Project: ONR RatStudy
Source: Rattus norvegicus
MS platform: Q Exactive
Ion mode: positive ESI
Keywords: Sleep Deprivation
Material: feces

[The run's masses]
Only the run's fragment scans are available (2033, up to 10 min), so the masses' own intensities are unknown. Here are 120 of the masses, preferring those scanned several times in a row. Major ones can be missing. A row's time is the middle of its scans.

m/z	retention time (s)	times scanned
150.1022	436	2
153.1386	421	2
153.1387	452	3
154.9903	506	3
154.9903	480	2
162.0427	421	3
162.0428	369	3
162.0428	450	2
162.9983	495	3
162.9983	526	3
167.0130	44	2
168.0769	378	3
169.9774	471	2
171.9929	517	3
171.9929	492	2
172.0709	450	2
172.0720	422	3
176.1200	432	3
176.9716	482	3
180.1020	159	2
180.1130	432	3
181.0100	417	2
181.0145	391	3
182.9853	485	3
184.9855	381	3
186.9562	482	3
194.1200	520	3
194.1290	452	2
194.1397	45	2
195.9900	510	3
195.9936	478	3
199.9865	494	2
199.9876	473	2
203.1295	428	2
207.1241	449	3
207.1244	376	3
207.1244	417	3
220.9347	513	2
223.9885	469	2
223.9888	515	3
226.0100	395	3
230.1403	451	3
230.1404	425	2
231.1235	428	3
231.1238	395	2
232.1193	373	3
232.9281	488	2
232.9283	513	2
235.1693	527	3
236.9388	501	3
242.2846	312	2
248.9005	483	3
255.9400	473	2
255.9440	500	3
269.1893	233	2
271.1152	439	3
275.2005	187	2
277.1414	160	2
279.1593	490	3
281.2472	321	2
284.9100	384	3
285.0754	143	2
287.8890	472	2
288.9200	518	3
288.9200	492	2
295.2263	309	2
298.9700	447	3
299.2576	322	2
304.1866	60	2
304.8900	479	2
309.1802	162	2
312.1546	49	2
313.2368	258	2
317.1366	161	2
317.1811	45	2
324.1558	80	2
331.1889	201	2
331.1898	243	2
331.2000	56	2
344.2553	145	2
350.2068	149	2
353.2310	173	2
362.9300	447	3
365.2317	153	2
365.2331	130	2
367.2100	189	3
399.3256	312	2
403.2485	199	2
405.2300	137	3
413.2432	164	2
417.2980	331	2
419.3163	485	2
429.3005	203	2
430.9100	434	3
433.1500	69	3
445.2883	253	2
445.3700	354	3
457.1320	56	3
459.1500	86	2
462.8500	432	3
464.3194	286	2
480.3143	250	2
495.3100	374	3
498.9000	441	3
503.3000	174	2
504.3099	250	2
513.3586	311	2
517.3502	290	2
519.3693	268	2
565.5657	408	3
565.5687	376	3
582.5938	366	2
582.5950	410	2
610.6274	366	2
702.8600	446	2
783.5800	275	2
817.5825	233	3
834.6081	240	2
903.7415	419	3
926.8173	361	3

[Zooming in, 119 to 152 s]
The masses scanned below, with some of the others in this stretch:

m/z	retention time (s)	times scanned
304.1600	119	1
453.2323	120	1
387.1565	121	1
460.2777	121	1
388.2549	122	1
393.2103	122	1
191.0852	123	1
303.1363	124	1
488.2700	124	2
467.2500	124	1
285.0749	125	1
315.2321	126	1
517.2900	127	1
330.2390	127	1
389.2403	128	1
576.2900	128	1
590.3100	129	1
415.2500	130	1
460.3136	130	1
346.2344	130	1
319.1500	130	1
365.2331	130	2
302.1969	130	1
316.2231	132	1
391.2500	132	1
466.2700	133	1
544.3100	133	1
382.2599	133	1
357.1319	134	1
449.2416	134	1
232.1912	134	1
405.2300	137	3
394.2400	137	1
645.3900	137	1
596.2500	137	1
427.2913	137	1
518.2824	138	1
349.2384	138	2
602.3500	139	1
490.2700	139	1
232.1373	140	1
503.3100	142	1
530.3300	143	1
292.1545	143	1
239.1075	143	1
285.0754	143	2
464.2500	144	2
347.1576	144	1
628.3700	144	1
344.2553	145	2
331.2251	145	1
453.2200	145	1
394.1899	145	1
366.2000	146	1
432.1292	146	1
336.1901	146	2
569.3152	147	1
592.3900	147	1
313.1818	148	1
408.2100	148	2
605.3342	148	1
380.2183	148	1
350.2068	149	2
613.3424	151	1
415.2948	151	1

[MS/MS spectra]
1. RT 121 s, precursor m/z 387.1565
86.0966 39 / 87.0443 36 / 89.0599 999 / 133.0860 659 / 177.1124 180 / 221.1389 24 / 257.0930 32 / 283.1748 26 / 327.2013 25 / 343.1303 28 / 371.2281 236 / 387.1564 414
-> Fragments with one fitting formula: 89.0599 C4H9O2+. Often a marker: 89.0599 (polyethylene glycol unit); isomers are possible. Ranked ion formulas (unconfirmed): C20H23N2O6+, score 0.34.

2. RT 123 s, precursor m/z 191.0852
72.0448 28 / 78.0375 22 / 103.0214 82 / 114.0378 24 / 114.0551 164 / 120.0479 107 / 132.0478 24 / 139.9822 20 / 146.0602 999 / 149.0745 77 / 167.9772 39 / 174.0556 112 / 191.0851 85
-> C7H15N2O2S+; most likely C7H14N2O2S as [M+H]+. No structure assigned. Some main peaks are unassigned, so the spectrum may be mixed.

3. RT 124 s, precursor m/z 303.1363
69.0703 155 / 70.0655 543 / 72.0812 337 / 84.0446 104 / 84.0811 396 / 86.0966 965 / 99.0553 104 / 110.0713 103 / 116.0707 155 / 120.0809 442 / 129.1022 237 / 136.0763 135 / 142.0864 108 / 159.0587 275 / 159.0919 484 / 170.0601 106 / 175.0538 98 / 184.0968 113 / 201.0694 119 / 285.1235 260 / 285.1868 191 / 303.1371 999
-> Fragments with one fitting formula: 159.0919 C10H11N2+, 136.0763 C8H10NO+, 120.0809 C8H10N+, 116.0707 C5H10NO2+, 99.0553 C4H7N2O+, 86.0966 C5H12N+, 84.0811 C5H10N+, 84.0446 C4H6NO+, 72.0812 C4H10N+, 70.0655 C4H8N+, 69.0703 C5H9+. Often a marker: 159.0919 (tryptophan immonium), 120.0809 (phenylalanine immonium), 86.0966 (leucine or isoleucine immonium); isomers are possible. Ranked ion formulas (unconfirmed): C13H23N2O4S+, score 0.33.

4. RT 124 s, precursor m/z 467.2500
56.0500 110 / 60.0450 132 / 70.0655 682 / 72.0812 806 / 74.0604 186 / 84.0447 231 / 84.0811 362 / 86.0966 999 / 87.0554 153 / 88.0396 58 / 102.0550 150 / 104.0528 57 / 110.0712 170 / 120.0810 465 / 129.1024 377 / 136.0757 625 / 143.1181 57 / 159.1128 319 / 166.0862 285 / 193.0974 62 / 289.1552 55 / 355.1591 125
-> C22H35N4O7+; most likely C22H34N4O7 as [M+H]+. No structure assigned. A better scan would help confirm this.
Fragment ions: 289.1552 = C16H21N2O3+ (C6H14N2O4 lost); 193.0974 = C10H13N2O2+; 166.0862 = C9H12NO2+; 159.1128 = C7H15N2O2+; 143.1181 = C7H15N2O+; 136.0757 = C8H10NO+; 129.1024 = C6H13N2O+; 120.0810 = C8H10N+; 110.0712 = C5H8N3+; 102.0550 = C4H8NO2+; 88.0396 = C3H6NO2+; 87.0554 = C3H7N2O+; 86.0966 = C5H12N+; 84.0811 = C5H10N+; 84.0447 = C4H6NO+; 74.0604 = C3H8NO+; 72.0812 = C4H10N+; 70.0655 = C4H8N+; 60.0450 = C2H6NO+; 56.0500 = C3H6N+

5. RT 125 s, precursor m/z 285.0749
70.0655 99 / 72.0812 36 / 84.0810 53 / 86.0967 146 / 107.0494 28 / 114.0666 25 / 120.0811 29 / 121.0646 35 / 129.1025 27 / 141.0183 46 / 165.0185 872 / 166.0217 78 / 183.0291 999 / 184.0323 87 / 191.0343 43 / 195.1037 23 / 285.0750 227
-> Fragments with one fitting formula: 86.0967 C5H12N+, 84.0810 C5H10N+, 70.0655 C4H8N+. Ranked ion formulas (unconfirmed): C11H14ClN4O3+, score 0.13.

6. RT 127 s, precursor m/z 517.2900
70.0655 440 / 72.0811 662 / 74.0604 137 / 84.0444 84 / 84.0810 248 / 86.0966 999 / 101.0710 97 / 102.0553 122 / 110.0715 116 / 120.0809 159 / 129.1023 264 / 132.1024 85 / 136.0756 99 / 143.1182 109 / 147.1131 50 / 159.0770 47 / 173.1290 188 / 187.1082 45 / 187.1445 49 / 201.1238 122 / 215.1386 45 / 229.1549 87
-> Fragments with one fitting formula: 143.1182 C7H15N2O+, 132.1024 C6H14NO2+, 120.0809 C8H10N+, 102.0553 C4H8NO2+, 101.0710 C4H9N2O+, 86.0966 C5H12N+, 84.0810 C5H10N+, 84.0444 C4H6NO+, 74.0604 C3H8NO+, 72.0811 C4H10N+, 70.0655 C4H8N+. Often a marker: 120.0809 (phenylalanine immonium), 86.0966 (leucine or isoleucine immonium), 84.0810 (lysine or pipecolate immonium); isomers are possible. Ranked ion formulas (unconfirmed): C28H41N2O7+, score 0.13.

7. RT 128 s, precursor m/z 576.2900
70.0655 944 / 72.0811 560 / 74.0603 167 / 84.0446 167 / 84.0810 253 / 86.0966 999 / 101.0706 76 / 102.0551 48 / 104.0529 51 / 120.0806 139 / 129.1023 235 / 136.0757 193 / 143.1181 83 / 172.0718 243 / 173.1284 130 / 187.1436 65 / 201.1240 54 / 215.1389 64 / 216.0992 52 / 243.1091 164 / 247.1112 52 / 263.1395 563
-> Fragments with one fitting formula: 120.0806 C8H10N+, 101.0706 C4H9N2O+, 86.0966 C5H12N+, 84.0810 C5H10N+, 84.0446 C4H6NO+, 74.0603 C3H8NO+, 72.0811 C4H10N+, 70.0655 C4H8N+. Often a marker: 86.0966 (leucine or isoleucine immonium), 84.0810 (lysine or pipecolate immonium), 84.0446 (glutamate or glutamine fragment); isomers are possible.

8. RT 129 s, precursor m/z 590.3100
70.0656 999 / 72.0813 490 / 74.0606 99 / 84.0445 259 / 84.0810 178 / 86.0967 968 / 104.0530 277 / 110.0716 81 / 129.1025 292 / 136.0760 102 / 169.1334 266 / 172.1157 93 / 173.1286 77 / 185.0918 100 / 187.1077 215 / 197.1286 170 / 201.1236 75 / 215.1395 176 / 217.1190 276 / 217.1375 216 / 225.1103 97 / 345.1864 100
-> Fragments with one fitting formula: 136.0760 C8H10NO+, 86.0967 C5H12N+, 84.0810 C5H10N+, 84.0445 C4H6NO+, 74.0606 C3H8NO+, 72.0813 C4H10N+, 70.0656 C4H8N+. Often a marker: 86.0967 (leucine or isoleucine immonium), 84.0810 (lysine or pipecolate immonium), 84.0445 (glutamate or glutamine fragment); isomers are possible.

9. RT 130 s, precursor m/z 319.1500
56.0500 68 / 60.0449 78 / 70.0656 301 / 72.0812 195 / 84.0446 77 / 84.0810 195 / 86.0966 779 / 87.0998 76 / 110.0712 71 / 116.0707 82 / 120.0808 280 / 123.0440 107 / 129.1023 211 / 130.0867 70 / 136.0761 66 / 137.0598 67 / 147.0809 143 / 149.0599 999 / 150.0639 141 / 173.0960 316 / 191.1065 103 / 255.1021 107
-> Ranked ion formulas (unconfirmed): C13H23N2O7+, score 0.57. The first would be C13H22N2O7 as [M+H]+. Under C13H23N2O7+: assigned ions: 191.1065 C12H15O2+, 173.0960 C12H13O+, 149.0599 C9H9O2+, 147.0809 C10H11O+, 137.0598 C8H9O2+, 136.0761 C8H10NO+, 130.0867 C6H12NO2+, 129.1023 C6H13N2O+, 123.0440 C7H7O2+, 120.0808 C8H10N+, 116.0707 C5H10NO2+, 86.0966 C5H12N+, 84.0810 C5H10N+, 84.0446 C4H6NO+, 72.0812 C4H10N+, 70.0656 C4H8N+, 60.0449 C2H6NO+, 56.0500 C3H6N+.

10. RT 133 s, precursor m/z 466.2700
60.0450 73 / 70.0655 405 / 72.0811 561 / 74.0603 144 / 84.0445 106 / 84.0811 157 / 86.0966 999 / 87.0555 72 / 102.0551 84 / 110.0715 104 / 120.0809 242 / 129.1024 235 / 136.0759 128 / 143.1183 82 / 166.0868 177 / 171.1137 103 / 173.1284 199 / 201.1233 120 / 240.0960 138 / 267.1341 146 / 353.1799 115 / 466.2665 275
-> Ranked ion formulas (unconfirmed): C27H36N3O4+, score 0.52. The first would be C27H35N3O4 as [M+H]+. Under C27H36N3O4+: peaks explained: 267.1341 C13H19N2O4+, 201.1233 C9H17N2O3+, 173.1284 C8H17N2O2+, 171.1137 C8H15N2O2+, 166.0868 C9H12NO2+, 143.1183 C7H15N2O+, 136.0759 C8H10NO+, 129.1024 C6H13N2O+, 120.0809 C8H10N+, 110.0715 C5H8N3+, 102.0551 C4H8NO2+, 87.0555 C3H7N2O+, 86.0966 C5H12N+, 84.0811 C5H10N+, 84.0445 C4H6NO+, 74.0603 C3H8NO+, 72.0811 C4H10N+, 70.0655 C4H8N+, 60.0450 C2H6NO+.

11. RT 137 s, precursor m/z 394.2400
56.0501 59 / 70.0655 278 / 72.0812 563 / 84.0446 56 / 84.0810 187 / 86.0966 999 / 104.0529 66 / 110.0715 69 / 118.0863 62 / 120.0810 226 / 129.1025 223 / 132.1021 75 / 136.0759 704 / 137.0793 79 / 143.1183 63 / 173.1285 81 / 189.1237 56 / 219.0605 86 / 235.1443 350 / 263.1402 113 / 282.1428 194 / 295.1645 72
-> Fragments with one fitting formula: 143.1183 C7H15N2O+, 132.1021 C6H14NO2+, 129.1025 C6H13N2O+, 120.0810 C8H10N+, 118.0863 C5H12NO2+, 86.0966 C5H12N+, 84.0810 C5H10N+, 84.0446 C4H6NO+, 72.0812 C4H10N+, 70.0655 C4H8N+, 56.0501 C3H6N+. Often a marker: 120.0810 (phenylalanine immonium), 86.0966 (leucine or isoleucine immonium), 84.0810 (lysine or pipecolate immonium); isomers are possible.

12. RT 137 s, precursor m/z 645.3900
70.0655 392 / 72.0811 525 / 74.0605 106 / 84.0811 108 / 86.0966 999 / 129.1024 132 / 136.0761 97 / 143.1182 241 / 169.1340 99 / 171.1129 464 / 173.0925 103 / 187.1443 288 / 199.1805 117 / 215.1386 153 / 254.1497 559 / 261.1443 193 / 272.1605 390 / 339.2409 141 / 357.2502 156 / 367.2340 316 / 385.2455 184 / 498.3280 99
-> Fragments with one fitting formula: 169.1340 C9H17N2O+, 143.1182 C7H15N2O+, 136.0761 C8H10NO+, 86.0966 C5H12N+, 84.0811 C5H10N+, 74.0605 C3H8NO+, 72.0811 C4H10N+, 70.0655 C4H8N+. Often a marker: 86.0966 (leucine or isoleucine immonium), 70.0655 (proline immonium); isomers are possible.

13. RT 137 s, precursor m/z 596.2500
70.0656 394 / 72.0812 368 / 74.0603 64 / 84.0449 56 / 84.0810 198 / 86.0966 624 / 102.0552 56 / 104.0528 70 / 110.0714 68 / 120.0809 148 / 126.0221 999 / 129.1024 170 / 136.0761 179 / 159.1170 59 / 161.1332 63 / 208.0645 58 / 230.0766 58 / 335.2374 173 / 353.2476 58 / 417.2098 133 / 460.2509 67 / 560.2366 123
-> Fragments with one fitting formula: 161.1332 C12H17+, 159.1170 C12H15+, 136.0761 C8H10NO+, 120.0809 C8H10N+, 102.0552 C4H8NO2+, 86.0966 C5H12N+, 84.0810 C5H10N+, 84.0449 C4H6NO+, 74.0603 C3H8NO+, 72.0812 C4H10N+, 70.0656 C4H8N+. Often a marker: 136.0761 (tyrosine immonium), 86.0966 (leucine or isoleucine immonium), 84.0810 (lysine or pipecolate immonium); isomers are possible.

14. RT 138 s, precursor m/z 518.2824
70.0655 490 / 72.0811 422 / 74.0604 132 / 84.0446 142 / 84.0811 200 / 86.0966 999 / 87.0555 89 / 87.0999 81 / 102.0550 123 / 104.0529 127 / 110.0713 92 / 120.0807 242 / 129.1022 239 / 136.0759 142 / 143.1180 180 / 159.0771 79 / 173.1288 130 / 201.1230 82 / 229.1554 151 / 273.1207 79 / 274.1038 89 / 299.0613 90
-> C22H40N5O9+; most likely C22H39N5O9 as [M+H]+. No structure assigned. A better scan would help confirm this.
Fragment ions: 274.1038 = C10H16N3O6+; 229.1554 = C11H21N2O3+; 201.1230 = C9H17N2O3+; 173.1288 = C8H17N2O2+; 159.0771 = C6H11N2O3+; 143.1180 = C7H15N2O+; 136.0759 = C8H10NO+; 129.1022 = C6H13N2O+; 120.0807 = C8H10N+; 110.0713 = C5H8N3+; 102.0550 = C4H8NO2+; 87.0555 = C3H7N2O+; 86.0966 = C5H12N+; 84.0811 = C5H10N+; 84.0446 = C4H6NO+; 74.0604 = C3H8NO+; 72.0811 = C4H10N+; 70.0655 = C4H8N+

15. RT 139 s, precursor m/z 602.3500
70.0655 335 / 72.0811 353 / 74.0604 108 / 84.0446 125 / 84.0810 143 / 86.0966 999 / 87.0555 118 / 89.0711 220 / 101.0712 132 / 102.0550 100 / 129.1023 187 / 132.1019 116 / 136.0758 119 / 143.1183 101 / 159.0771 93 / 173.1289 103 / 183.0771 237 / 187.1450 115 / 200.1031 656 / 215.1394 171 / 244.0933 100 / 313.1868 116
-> Fragments with one fitting formula: 143.1183 C7H15N2O+, 102.0550 C4H8NO2+, 101.0712 C4H9N2O+, 89.0711 C3H9N2O+, 87.0555 C3H7N2O+, 86.0966 C5H12N+, 84.0810 C5H10N+, 84.0446 C4H6NO+, 74.0604 C3H8NO+, 72.0811 C4H10N+, 70.0655 C4H8N+. Often a marker: 86.0966 (leucine or isoleucine immonium), 70.0655 (proline immonium); isomers are possible.

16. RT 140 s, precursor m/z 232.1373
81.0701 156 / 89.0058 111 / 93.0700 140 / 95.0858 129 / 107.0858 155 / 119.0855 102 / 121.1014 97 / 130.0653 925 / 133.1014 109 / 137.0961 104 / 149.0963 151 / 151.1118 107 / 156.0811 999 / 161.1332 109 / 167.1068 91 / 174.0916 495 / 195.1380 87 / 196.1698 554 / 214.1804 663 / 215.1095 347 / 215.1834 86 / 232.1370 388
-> Tentative composition C11H22NO2S+. This spectrum alone may not be enough to confirm it. Some main peaks are unassigned, so the spectrum may be mixed.

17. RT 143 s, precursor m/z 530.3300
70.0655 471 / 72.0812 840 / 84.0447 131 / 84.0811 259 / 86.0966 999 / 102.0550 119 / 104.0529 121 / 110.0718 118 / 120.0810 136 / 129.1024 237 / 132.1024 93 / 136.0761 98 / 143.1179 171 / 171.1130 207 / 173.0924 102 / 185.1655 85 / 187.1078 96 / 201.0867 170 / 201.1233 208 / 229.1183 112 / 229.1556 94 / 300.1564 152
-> Fragments with one fitting formula: 136.0761 C8H10NO+, 132.1024 C6H14NO2+, 120.0810 C8H10N+, 102.0550 C4H8NO2+, 86.0966 C5H12N+, 84.0811 C5H10N+, 84.0447 C4H6NO+, 72.0812 C4H10N+, 70.0655 C4H8N+. Often a marker: 86.0966 (leucine or isoleucine immonium), 84.0811 (lysine or pipecolate immonium), 70.0655 (proline immonium); isomers are possible.

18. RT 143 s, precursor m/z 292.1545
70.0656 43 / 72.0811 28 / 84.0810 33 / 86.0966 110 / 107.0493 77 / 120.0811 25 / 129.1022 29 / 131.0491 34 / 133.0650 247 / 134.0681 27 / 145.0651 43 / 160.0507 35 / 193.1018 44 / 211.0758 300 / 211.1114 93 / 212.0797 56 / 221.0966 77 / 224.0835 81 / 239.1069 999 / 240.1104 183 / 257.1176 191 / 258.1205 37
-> C16H22NO4+; most likely C16H18O4 as [M+NH4]+. No structure assigned.
Fragment ions: 257.1176 = C16H17O3+ (H2O + NH3 lost); 239.1069 = C16H15O2+ (2 H2O + NH3 lost); 221.0966 = C16H13O+; 211.1114 = C15H15O+; 211.0758 = C14H11O2+; 193.1018 = C15H13+; 145.0651 = C10H9O+ (C6H13NO3 lost); 133.0650 = C9H9O+ (C7H13NO3 lost); 107.0493 = C7H7O+ (C9H15NO3 lost)
Candidates for C16H18O4 [M+NH4]+, with the chance of each: OCCc1ccc(O)c(-c2cc(CCO)ccc2O)c1 (33%); not listed (67%)

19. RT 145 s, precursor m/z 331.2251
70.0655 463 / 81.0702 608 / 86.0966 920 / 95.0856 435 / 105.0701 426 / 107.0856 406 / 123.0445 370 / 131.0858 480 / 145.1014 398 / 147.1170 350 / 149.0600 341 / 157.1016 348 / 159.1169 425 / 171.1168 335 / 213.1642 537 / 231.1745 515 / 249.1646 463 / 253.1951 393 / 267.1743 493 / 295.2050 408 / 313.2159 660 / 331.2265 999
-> Neutral losses: H2O to 313.2159, 2 H2O to 295.2050. Fragments with one fitting formula: 171.1168 C13H15+, 159.1169 C12H15+, 147.1170 C11H15+, 145.1014 C11H13+, 131.0858 C10H11+, 123.0445 C7H7O2+, 107.0856 C8H11+, 105.0701 C8H9+, 95.0856 C7H11+, 86.0966 C5H12N+, 81.0702 C6H9+, 70.0655 C4H8N+. Often a marker: 86.0966 (leucine or isoleucine immonium), 70.0655 (proline immonium); isomers are possible.

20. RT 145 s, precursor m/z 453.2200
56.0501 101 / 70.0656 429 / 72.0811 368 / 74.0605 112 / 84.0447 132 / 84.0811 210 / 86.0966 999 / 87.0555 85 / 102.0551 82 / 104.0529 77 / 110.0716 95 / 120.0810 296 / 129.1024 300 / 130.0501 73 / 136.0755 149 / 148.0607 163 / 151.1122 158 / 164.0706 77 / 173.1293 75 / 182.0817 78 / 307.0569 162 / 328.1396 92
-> Fragments with one fitting formula: 151.1122 C10H15O+, 130.0501 C5H8NO3+, 120.0810 C8H10N+, 102.0551 C4H8NO2+, 87.0555 C3H7N2O+, 86.0966 C5H12N+, 84.0811 C5H10N+, 84.0447 C4H6NO+, 74.0605 C3H8NO+, 72.0811 C4H10N+, 70.0656 C4H8N+, 56.0501 C3H6N+. Often a marker: 120.0810 (phenylalanine immonium), 86.0966 (leucine or isoleucine immonium), 84.0811 (lysine or pipecolate immonium); isomers are possible.

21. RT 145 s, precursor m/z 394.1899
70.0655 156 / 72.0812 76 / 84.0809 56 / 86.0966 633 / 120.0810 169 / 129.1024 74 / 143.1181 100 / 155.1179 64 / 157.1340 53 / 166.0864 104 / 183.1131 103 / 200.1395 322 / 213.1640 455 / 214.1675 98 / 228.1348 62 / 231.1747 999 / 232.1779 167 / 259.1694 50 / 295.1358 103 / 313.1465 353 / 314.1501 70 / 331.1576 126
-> Fragments with one fitting formula: 157.1340 C8H17N2O+, 120.0810 C8H10N+, 86.0966 C5H12N+, 84.0809 C5H10N+, 72.0812 C4H10N+, 70.0655 C4H8N+. Often a marker: 120.0810 (phenylalanine immonium), 86.0966 (leucine or isoleucine immonium), 70.0655 (proline immonium); isomers are possible.

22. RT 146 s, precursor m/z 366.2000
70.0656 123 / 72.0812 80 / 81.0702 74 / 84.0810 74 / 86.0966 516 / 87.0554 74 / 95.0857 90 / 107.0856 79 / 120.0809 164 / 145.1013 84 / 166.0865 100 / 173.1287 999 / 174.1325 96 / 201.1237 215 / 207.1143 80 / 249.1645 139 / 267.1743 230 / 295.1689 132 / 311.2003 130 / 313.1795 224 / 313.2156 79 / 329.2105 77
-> Tentative composition C18H28N3O5+. A better scan would help confirm this.
Fragment ions: 313.1795 = C18H23N3O2+•; 295.1689 = C18H21N3O+•; 267.1743 = C17H21N3+•; 201.1237 = C9H17N2O3+ (C9H11NO2 lost); 173.1287 = C8H17N2O2+ (C10H11NO3 lost); 166.0865 = C9H12NO2+; 145.1013 = C11H13+; 120.0809 = C8H10N+; 107.0856 = C8H11+; 95.0857 = C7H11+; 87.0554 = C3H7N2O+; 86.0966 = C5H12N+; 84.0810 = C5H10N+; 81.0702 = C6H9+; 72.0812 = C4H10N+; 70.0656 = C4H8N+
Candidates for C18H27N3O5 [M+H]+, with the chance of each: Ser-Ile-Phe, CCC(C)C(NC(=O)C(N)CO)C(=O)NC(Cc1ccccc1)C(=O)O (13%); Ser-Leu-Phe, CC(C)CC(NC(=O)C(N)CO)C(=O)NC(Cc1ccccc1)C(=O)O (7%); not listed (80%)

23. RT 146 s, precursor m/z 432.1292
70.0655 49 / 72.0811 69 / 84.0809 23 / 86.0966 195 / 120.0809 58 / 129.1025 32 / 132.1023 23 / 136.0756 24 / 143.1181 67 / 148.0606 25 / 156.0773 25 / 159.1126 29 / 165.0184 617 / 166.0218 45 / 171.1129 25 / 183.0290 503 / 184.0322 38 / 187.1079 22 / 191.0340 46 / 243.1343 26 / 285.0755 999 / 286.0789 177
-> Fragments with one fitting formula: 120.0809 C8H10N+, 86.0966 C5H12N+, 72.0811 C4H10N+. Often a marker: 86.0966 (leucine or isoleucine immonium); isomers are possible.

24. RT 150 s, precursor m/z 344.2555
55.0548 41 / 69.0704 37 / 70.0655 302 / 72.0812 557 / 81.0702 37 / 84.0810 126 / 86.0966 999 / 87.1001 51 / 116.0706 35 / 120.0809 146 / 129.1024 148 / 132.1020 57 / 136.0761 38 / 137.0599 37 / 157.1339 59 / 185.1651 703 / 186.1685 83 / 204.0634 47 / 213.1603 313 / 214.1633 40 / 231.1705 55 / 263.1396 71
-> C17H34N3O4+; most likely C17H33N3O4 as [M+H]+. No structure assigned. Class: Polypeptides.
Fragment ions: 231.1705 = C11H23N2O3+ (C6H11NO lost); 213.1603 = C11H21N2O2+ (C6H13NO2 lost); 185.1651 = C10H21N2O+ (C7H13NO3 lost); 157.1339 = C8H17N2O+ (C9H17NO3 lost); 132.1020 = C6H14NO2+; 129.1024 = C6H13N2O+; 120.0809 = C8H10N+; 86.0966 = C5H12N+; 84.0810 = C5H10N+; 72.0812 = C4H10N+; 70.0655 = C4H8N+; 55.0548 = C4H7+
Candidates for C17H33N3O4 [M+H]+, with the chance of each: Val-Ile-Ile, CCC(C)C(NC(=O)C(NC(=O)C(N)C(C)C)C(C)CC)C(=O)O (6%); Val-Ile-Leu, CCC(C)C(NC(=O)C(N)C(C)C)C(=O)NC(CC(C)C)C(=O)O (4%); Val-Leu-Ile, CCC(C)C(NC(=O)C(CC(C)C)NC(=O)C(N)C(C)C)C(=O)O (3%); not listed (87%)

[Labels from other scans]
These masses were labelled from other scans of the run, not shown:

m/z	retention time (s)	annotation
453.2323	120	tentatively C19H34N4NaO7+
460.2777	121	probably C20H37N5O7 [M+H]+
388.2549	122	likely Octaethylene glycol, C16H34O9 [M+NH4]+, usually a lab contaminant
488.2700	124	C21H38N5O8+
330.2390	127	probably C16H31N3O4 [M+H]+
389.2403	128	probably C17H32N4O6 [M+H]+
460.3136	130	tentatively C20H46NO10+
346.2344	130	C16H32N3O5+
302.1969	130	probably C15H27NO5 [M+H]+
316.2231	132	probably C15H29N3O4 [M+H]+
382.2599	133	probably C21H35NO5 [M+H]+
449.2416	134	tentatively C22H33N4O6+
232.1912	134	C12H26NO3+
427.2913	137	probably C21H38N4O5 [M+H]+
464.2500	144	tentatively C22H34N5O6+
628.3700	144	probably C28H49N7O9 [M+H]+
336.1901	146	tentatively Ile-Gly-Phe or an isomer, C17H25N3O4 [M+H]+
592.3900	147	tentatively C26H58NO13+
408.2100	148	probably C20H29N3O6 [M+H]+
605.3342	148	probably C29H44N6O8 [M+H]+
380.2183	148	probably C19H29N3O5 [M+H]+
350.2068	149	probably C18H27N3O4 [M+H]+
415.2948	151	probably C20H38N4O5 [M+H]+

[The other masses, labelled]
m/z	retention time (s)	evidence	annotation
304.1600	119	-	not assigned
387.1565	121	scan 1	not assigned
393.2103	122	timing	probably [M+Na]+ of the molecule that gives 388.2549 (likely Octaethylene glycol), usually a lab contaminant
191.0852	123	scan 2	probably C7H14N2O2S [M+H]+ (the spectrum may be mixed)
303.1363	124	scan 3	not assigned
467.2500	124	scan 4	probably C22H34N4O7 [M+H]+
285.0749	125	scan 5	not assigned
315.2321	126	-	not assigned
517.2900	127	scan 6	not assigned
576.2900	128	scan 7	not assigned
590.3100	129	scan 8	not assigned
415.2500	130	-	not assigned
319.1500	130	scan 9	not assigned
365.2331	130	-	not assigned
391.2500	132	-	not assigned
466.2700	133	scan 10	not assigned
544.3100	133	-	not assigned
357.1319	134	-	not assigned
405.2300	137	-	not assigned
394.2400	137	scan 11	not assigned
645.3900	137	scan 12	not assigned
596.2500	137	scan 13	not assigned
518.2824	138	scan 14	probably C22H39N5O9 [M+H]+
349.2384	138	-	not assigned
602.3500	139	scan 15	not assigned
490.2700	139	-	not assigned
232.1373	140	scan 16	tentatively C11H22NO2S+ (the spectrum may be mixed)
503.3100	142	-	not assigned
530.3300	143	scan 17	not assigned
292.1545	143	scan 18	probably C16H18O4 [M+NH4]+
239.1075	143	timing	probably [M+H-2H2O]+ of the molecule that gives 292.1545 (C16H18O4)
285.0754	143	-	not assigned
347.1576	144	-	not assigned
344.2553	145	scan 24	probably C17H33N3O4 [M+H]+
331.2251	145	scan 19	not assigned
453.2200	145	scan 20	not assigned
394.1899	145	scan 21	not assigned
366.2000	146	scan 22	tentatively C18H28N3O5+
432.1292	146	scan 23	not assigned
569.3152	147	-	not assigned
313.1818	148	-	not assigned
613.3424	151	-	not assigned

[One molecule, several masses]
- At 122 s, 2 masses probably come from one molecule, likely Octaethylene glycol (C16H34O9), usually a lab contaminant: 388.2549 [M+NH4]+ and 393.2103 [M+Na]+.
- At 143 s, 2 masses probably come from one molecule, C16H18O4: 292.1545 [M+NH4]+ and 239.1075 [M+H-2H2O]+.